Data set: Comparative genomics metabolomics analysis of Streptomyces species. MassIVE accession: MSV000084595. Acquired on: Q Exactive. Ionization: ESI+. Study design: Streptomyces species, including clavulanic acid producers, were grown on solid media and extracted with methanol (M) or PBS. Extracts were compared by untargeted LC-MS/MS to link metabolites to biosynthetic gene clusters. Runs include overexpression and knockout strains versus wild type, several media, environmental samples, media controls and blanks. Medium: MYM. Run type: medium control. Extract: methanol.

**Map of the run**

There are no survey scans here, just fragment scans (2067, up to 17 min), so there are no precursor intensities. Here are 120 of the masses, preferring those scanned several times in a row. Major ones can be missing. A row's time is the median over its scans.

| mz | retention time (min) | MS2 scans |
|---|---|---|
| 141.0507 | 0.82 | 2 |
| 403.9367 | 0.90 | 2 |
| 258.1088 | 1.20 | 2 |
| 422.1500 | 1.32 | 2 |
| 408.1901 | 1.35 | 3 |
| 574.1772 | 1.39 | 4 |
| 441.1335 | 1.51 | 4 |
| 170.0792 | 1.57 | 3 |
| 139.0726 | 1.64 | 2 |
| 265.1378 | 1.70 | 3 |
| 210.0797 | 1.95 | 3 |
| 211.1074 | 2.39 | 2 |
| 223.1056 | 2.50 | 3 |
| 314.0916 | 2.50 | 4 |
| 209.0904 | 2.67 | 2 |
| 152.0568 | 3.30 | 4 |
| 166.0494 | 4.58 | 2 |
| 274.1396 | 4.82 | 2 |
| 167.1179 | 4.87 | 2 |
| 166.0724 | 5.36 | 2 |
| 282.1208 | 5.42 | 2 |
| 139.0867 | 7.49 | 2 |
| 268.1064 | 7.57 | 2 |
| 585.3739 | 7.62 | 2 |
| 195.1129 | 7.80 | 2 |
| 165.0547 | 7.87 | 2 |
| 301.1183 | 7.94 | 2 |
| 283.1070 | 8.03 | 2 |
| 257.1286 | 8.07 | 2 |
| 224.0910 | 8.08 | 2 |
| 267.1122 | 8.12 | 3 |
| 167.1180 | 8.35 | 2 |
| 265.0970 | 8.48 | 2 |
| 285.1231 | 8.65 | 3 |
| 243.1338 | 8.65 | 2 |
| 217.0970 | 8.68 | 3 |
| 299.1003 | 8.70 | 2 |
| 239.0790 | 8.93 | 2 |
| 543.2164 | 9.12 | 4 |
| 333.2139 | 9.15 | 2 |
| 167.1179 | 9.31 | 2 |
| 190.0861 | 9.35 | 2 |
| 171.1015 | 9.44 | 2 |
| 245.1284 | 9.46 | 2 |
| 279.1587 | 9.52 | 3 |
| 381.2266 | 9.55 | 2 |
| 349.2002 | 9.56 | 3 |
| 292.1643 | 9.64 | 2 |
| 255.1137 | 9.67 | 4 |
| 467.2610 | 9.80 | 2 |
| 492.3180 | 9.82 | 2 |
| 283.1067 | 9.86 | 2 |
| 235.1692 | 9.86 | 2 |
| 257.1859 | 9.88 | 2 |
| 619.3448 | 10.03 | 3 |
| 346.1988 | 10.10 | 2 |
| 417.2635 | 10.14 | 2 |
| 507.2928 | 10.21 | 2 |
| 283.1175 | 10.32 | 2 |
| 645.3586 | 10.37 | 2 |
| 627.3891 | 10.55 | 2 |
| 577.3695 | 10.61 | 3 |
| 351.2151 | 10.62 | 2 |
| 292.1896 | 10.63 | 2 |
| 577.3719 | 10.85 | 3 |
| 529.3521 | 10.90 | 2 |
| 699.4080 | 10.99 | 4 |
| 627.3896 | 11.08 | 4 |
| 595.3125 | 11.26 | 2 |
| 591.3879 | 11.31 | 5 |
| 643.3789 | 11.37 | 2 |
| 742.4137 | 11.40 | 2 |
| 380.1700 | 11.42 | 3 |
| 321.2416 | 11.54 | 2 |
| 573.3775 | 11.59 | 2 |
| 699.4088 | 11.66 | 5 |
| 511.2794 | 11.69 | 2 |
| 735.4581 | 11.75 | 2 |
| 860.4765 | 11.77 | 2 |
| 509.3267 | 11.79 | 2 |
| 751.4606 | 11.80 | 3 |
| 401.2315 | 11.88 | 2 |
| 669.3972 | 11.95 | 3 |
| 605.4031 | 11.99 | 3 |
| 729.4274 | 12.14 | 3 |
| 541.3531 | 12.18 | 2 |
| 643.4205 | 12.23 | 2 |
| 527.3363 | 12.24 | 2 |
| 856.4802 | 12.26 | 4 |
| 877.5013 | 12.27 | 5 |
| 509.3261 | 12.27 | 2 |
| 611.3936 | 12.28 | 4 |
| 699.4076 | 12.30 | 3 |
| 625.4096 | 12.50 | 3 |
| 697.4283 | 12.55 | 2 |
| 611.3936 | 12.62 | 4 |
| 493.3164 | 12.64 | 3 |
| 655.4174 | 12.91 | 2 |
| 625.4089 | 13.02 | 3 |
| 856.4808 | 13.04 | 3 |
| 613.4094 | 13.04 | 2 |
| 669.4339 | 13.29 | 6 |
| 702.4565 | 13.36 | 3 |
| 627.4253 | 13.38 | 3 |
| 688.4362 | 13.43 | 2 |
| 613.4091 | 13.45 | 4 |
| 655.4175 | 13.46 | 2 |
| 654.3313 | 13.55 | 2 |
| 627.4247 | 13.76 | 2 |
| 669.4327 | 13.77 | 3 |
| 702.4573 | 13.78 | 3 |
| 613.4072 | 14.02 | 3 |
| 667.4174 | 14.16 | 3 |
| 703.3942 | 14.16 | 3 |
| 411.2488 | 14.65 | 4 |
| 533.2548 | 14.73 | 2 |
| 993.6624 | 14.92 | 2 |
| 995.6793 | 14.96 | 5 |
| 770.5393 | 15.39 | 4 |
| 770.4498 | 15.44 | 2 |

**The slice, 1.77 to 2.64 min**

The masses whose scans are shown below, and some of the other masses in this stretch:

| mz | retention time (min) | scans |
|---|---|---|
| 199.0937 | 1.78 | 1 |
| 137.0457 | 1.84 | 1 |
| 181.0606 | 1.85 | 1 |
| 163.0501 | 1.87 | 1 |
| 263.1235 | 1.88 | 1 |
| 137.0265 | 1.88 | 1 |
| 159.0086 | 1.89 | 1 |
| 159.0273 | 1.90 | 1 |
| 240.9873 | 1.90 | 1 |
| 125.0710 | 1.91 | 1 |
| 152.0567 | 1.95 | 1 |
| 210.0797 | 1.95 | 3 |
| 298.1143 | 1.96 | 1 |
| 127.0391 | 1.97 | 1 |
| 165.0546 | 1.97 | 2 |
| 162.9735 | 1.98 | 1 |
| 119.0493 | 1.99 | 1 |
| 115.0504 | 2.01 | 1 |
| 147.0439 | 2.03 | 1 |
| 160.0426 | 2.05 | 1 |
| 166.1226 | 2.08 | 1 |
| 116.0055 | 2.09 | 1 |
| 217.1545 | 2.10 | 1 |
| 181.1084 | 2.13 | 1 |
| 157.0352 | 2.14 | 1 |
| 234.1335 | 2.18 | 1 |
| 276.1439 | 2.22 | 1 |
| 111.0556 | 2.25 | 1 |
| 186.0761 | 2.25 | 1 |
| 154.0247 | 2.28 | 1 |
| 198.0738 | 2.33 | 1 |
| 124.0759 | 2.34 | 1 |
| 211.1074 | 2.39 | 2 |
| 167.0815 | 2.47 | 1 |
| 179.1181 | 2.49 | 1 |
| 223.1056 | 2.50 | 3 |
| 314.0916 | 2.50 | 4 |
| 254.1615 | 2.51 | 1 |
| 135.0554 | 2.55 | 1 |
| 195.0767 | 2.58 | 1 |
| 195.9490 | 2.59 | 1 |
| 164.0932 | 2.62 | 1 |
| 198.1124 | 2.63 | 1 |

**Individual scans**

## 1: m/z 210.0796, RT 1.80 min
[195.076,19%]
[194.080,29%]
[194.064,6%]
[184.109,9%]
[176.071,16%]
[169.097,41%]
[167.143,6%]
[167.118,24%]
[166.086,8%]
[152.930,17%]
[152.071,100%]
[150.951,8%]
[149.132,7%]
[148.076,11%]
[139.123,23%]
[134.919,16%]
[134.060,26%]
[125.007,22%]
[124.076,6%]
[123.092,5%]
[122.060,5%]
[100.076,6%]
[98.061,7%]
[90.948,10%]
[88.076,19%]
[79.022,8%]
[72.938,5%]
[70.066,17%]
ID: Composition C7H16NO4S+; not identified further. A better scan would help confirm this. Much of the strong signal is not assigned to this ion.

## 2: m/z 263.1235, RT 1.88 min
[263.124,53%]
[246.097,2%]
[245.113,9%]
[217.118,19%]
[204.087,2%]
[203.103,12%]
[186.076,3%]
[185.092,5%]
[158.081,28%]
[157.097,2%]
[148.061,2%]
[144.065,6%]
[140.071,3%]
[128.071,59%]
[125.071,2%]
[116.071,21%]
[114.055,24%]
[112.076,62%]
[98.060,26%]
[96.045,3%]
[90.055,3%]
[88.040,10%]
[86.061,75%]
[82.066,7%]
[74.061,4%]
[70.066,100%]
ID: C10H19N2O6+; most likely C10H18N2O6 as [M+H]+. No structure assigned. (p = 0.99). Likely class: Carboxylic acids and derivatives.
Annotated peaks: 70.066 C4H8N+ | 74.061 C3H8NO+ | 82.066 C5H8N+ | 86.061 C4H8NO+ | 88.040 C3H6NO2+ | 98.060 C5H8NO+ | 112.076 C6H10NO+ | 114.055 C5H8NO2+ | 116.071 C5H10NO2+ | 128.071 C6H10NO2+ | 144.065 C6H10NO3+ | 158.081 C7H12NO3+ | 185.092 C8H13N2O3+ | 203.103 C8H15N2O4+ | 217.118 C9H17N2O4+ | 245.113 C10H17N2O5+ | 263.124 precursor

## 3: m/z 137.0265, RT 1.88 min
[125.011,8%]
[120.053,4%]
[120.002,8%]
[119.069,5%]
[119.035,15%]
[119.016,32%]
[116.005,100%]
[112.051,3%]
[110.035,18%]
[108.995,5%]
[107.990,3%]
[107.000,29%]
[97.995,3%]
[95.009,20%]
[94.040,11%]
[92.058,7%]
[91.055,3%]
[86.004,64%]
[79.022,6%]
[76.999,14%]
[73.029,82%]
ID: Ion formula probably C4H9O3S+.

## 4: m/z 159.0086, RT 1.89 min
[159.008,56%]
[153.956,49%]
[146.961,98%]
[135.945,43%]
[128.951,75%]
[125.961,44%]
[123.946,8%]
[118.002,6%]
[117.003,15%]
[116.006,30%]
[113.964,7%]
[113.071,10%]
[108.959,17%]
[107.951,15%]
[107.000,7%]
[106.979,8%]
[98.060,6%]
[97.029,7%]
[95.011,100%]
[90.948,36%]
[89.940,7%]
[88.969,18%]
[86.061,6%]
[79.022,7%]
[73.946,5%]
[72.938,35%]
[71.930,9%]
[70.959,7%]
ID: Reads as inorganic or metal-containing ion. A better scan would help confirm this. (p = 0.78)

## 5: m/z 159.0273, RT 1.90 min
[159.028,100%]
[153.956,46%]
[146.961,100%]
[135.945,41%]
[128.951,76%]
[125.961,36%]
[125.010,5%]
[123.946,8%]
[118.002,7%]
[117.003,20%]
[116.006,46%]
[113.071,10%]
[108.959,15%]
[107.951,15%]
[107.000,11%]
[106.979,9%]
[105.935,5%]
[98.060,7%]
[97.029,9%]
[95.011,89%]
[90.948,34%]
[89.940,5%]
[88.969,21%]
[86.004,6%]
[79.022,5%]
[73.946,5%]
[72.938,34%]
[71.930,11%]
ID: Reads as inorganic or metal-containing ion. (p = 0.80)

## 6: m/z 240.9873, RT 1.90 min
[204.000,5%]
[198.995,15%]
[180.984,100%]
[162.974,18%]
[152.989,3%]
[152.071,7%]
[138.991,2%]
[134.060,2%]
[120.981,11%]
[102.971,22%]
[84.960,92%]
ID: Reads as inorganic or metal-containing ion. (p = 0.80)

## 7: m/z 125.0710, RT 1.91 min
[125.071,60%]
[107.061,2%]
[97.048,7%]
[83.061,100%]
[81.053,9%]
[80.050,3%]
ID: C6H9N2O+; most likely C6H8N2O as [M+H]+. No structure assigned. (p = 0.88).
Annotated peaks: 83.061 C4H7N2+ | 125.071 precursor

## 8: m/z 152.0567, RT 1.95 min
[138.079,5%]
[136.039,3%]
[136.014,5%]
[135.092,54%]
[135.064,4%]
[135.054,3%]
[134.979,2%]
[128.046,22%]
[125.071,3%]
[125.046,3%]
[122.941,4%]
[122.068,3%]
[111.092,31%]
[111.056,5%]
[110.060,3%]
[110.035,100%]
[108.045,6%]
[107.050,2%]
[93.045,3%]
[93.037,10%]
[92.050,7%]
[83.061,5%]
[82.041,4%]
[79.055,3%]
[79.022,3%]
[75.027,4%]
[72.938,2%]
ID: Composition C5H6N5O+; not identified further. Much of the strong signal is not assigned to this ion.

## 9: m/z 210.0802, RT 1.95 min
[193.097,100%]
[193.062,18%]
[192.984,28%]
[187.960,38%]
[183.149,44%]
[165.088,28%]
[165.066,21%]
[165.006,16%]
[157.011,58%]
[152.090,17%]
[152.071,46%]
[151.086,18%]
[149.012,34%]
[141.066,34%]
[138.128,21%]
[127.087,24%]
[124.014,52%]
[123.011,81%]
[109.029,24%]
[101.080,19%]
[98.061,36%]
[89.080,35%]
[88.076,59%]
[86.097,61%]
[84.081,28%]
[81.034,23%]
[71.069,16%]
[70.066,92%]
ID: Ion formula probably C7H16NO4S+. A better scan would help confirm this. Much of the strong signal is not assigned to this ion.

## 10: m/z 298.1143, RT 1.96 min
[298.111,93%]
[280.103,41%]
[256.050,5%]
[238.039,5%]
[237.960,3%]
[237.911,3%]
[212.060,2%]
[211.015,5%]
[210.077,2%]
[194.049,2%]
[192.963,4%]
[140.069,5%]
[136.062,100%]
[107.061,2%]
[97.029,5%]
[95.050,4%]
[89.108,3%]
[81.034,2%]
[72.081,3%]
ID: Mass differences fit H2O to 280.103, C6H10O5 to 136.062. By mass alone: 136.062 C5H6N5+, 97.029 C5H5O2+. Commonly read as 136.062 (protonated adenine), though other structures fit.

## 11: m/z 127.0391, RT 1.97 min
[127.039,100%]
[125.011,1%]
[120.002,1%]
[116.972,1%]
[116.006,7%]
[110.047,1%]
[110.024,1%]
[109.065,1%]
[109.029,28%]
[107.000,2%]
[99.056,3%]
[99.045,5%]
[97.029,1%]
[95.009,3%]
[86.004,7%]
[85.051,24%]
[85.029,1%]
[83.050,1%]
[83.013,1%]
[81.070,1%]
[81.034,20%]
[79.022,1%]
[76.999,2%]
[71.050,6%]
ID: Composition C6H7O3+; not identified further. (p = 1.00). Likely class: Phenols.
Annotated peaks: 71.050 C4H7O+ | 81.034 C5H5O+ | 97.029 C5H5O2+ | 99.045 C5H7O2+ | 109.029 C6H5O2+ | 127.039 precursor

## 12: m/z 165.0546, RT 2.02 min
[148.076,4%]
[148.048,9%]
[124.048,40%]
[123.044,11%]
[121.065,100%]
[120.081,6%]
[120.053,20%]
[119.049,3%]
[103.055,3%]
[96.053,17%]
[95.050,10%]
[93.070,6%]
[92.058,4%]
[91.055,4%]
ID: Composition C9H9O3+; not identified further. (p = 1.00).
Annotated peaks: 93.070 C7H9+ | 95.050 C6H7O+ | 121.065 C8H9O+ | 123.044 C7H7O2+

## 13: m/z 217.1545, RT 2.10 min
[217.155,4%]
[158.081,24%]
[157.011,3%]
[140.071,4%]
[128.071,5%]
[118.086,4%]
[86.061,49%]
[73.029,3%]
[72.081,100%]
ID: C10H21N2O3+; most likely C10H20N2O3 as [M+H]+. No structure assigned. (p = 0.97).
Annotated peaks: 72.081 C4H10N+ | 86.061 C4H8NO+ | 128.071 C6H10NO2+ | 140.071 C7H10NO2+ | 158.081 C7H12NO3+ | 217.155 precursor

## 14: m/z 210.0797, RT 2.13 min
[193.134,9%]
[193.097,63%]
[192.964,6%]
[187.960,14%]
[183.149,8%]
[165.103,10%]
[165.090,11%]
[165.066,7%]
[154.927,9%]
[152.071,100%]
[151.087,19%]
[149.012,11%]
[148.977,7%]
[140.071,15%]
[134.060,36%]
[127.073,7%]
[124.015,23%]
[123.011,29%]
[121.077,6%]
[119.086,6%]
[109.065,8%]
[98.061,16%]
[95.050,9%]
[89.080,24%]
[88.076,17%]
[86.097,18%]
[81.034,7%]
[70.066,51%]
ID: Ion formula probably C7H16NO4S+. A better scan would help confirm this. Much of the strong signal is not assigned to this ion.

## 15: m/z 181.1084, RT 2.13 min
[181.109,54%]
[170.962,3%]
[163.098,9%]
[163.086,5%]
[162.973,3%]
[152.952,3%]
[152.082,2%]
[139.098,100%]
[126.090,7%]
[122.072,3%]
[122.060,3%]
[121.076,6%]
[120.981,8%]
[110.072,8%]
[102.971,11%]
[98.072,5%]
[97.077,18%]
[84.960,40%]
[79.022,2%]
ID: C8H13N4O+; most likely C8H12N4O as [M+H]+. No structure assigned. (p = 0.93).
Annotated peaks: 97.077 C5H9N2+ | 98.072 C4H8N3+ | 110.072 C5H8N3+ | 121.076 C7H9N2+ | 139.098 C6H11N4+ | 163.098 C8H11N4+ | 181.109 precursor

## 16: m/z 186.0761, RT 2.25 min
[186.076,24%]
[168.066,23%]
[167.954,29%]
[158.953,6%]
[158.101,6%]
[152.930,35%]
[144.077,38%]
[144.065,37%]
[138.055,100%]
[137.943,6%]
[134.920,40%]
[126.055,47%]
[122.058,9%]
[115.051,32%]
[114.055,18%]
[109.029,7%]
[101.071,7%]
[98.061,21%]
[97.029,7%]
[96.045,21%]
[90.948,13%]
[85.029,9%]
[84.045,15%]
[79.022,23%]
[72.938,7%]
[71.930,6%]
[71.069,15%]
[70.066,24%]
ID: Composition C8H12NO4+; not identified further. (p = 1.00).
Annotated peaks: 70.066 C4H8N+ | 84.045 C4H6NO+ | 85.029 C4H5O2+ | 96.045 C5H6NO+ | 97.029 C5H5O2+ | 98.061 C5H8NO+ | 109.029 C6H5O2+ | 114.055 C5H8NO2+ | 126.055 C6H8NO2+ | 138.055 C7H8NO2+ | 144.065 C6H10NO3+ | 168.066 C8H10NO3+ | 186.076 precursor

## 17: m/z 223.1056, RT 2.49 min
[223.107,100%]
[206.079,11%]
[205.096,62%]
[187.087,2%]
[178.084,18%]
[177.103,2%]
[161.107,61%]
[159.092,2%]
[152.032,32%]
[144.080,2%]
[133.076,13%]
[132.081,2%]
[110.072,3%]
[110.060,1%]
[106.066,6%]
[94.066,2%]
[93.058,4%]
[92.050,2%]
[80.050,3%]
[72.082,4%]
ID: C9H16N2NaO3+; most likely C9H16N2O3 as [M+Na]+. No structure assigned. (p = 0.96). Likely class: Carboxylic acids and derivatives.
Annotated peaks: 72.082 C4H10N+ | 80.050 C5H6N+ | 106.066 C7H8N+ | 133.076 C8H9N2+ | 152.032 C5H7NNaO3+ | 178.084 C8H13NNaO2+ | 205.096 C9H14N2NaO2+ | 206.079 C9H13NNaO3+ | 223.107 precursor

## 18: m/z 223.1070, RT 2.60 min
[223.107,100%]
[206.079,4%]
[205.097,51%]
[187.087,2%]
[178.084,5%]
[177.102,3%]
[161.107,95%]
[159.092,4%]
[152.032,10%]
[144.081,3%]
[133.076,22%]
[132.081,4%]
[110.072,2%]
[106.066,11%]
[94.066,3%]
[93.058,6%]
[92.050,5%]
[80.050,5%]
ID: C11H15N2O3+; most likely C11H14N2O3 as [M+H]+. No structure assigned. (p = 0.97).
Annotated peaks: 80.050 C5H6N+ | 92.050 C6H6N+ | 106.066 C7H8N+ | 133.076 C8H9N2+ | 159.092 C10H11N2+ | 161.107 C10H13N2+ | 205.097 C11H13N2O2+ | 223.107 precursor

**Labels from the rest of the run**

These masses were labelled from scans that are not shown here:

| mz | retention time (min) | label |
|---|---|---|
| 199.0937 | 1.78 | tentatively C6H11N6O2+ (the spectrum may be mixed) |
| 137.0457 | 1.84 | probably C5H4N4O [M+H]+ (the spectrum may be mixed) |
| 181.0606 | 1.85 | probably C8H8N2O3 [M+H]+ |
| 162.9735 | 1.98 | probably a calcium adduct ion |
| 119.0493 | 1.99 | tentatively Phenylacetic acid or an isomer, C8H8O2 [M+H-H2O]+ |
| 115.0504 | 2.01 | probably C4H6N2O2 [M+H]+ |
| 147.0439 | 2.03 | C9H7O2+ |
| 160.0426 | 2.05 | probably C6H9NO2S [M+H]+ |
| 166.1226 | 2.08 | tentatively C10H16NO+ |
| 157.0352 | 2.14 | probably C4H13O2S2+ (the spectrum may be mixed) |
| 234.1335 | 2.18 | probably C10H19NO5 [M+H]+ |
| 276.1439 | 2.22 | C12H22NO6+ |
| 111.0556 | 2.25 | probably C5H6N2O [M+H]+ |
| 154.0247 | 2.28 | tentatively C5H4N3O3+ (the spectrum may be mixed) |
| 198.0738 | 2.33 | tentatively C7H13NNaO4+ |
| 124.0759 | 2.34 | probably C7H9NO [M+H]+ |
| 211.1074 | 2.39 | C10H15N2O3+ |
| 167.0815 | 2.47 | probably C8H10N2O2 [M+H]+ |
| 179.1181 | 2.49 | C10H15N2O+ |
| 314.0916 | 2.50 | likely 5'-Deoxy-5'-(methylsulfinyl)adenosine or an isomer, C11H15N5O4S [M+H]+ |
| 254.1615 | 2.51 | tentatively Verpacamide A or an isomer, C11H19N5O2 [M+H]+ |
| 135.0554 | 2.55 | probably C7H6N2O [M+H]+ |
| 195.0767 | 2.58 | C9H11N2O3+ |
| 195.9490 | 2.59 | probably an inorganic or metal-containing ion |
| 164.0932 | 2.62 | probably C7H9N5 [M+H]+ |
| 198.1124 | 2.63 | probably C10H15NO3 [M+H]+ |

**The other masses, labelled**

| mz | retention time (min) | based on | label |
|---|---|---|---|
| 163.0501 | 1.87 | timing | probably [M+H-H2O]+ of the molecule that gives 181.0606 (C8H8N2O3) |
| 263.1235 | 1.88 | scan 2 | probably C10H18N2O6 [M+H]+ |
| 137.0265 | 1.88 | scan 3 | tentatively C4H9O3S+ |
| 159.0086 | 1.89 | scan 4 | probably an inorganic or metal-containing ion |
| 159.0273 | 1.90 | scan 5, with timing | probably [M+Na]+ of the molecule that gives 137.0457 (C5H4N4O) |
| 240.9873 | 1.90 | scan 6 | probably an inorganic or metal-containing ion |
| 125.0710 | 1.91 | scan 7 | probably C6H8N2O [M+H]+ |
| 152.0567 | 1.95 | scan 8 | probably C5H6N5O+ (the spectrum may be mixed) |
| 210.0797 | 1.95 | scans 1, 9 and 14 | probably C7H16NO4S+ (the spectrum may be mixed) |
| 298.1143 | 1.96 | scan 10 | not assigned |
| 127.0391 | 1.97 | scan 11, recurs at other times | C6H7O3+ (perhaps background, or a peak's tail) |
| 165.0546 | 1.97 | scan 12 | C9H9O3+ |
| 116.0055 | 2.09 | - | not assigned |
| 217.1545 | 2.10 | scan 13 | probably C10H20N2O3 [M+H]+ |
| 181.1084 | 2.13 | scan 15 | probably C8H12N4O [M+H]+ |
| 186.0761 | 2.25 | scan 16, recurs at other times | C8H12NO4+ (perhaps background, or a peak's tail) |
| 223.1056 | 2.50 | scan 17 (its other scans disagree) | probably C9H16N2O3 [M+Na]+ |

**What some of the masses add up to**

- At 1.84 min, 2 masses probably come from one molecule, C5H4N4O: 137.0457 [M+H]+ and 159.0273 [M+Na]+.
- At 1.85 min, 2 masses probably come from one molecule, C8H8N2O3: 181.0606 [M+H]+ and 163.0501 [M+H-H2O]+.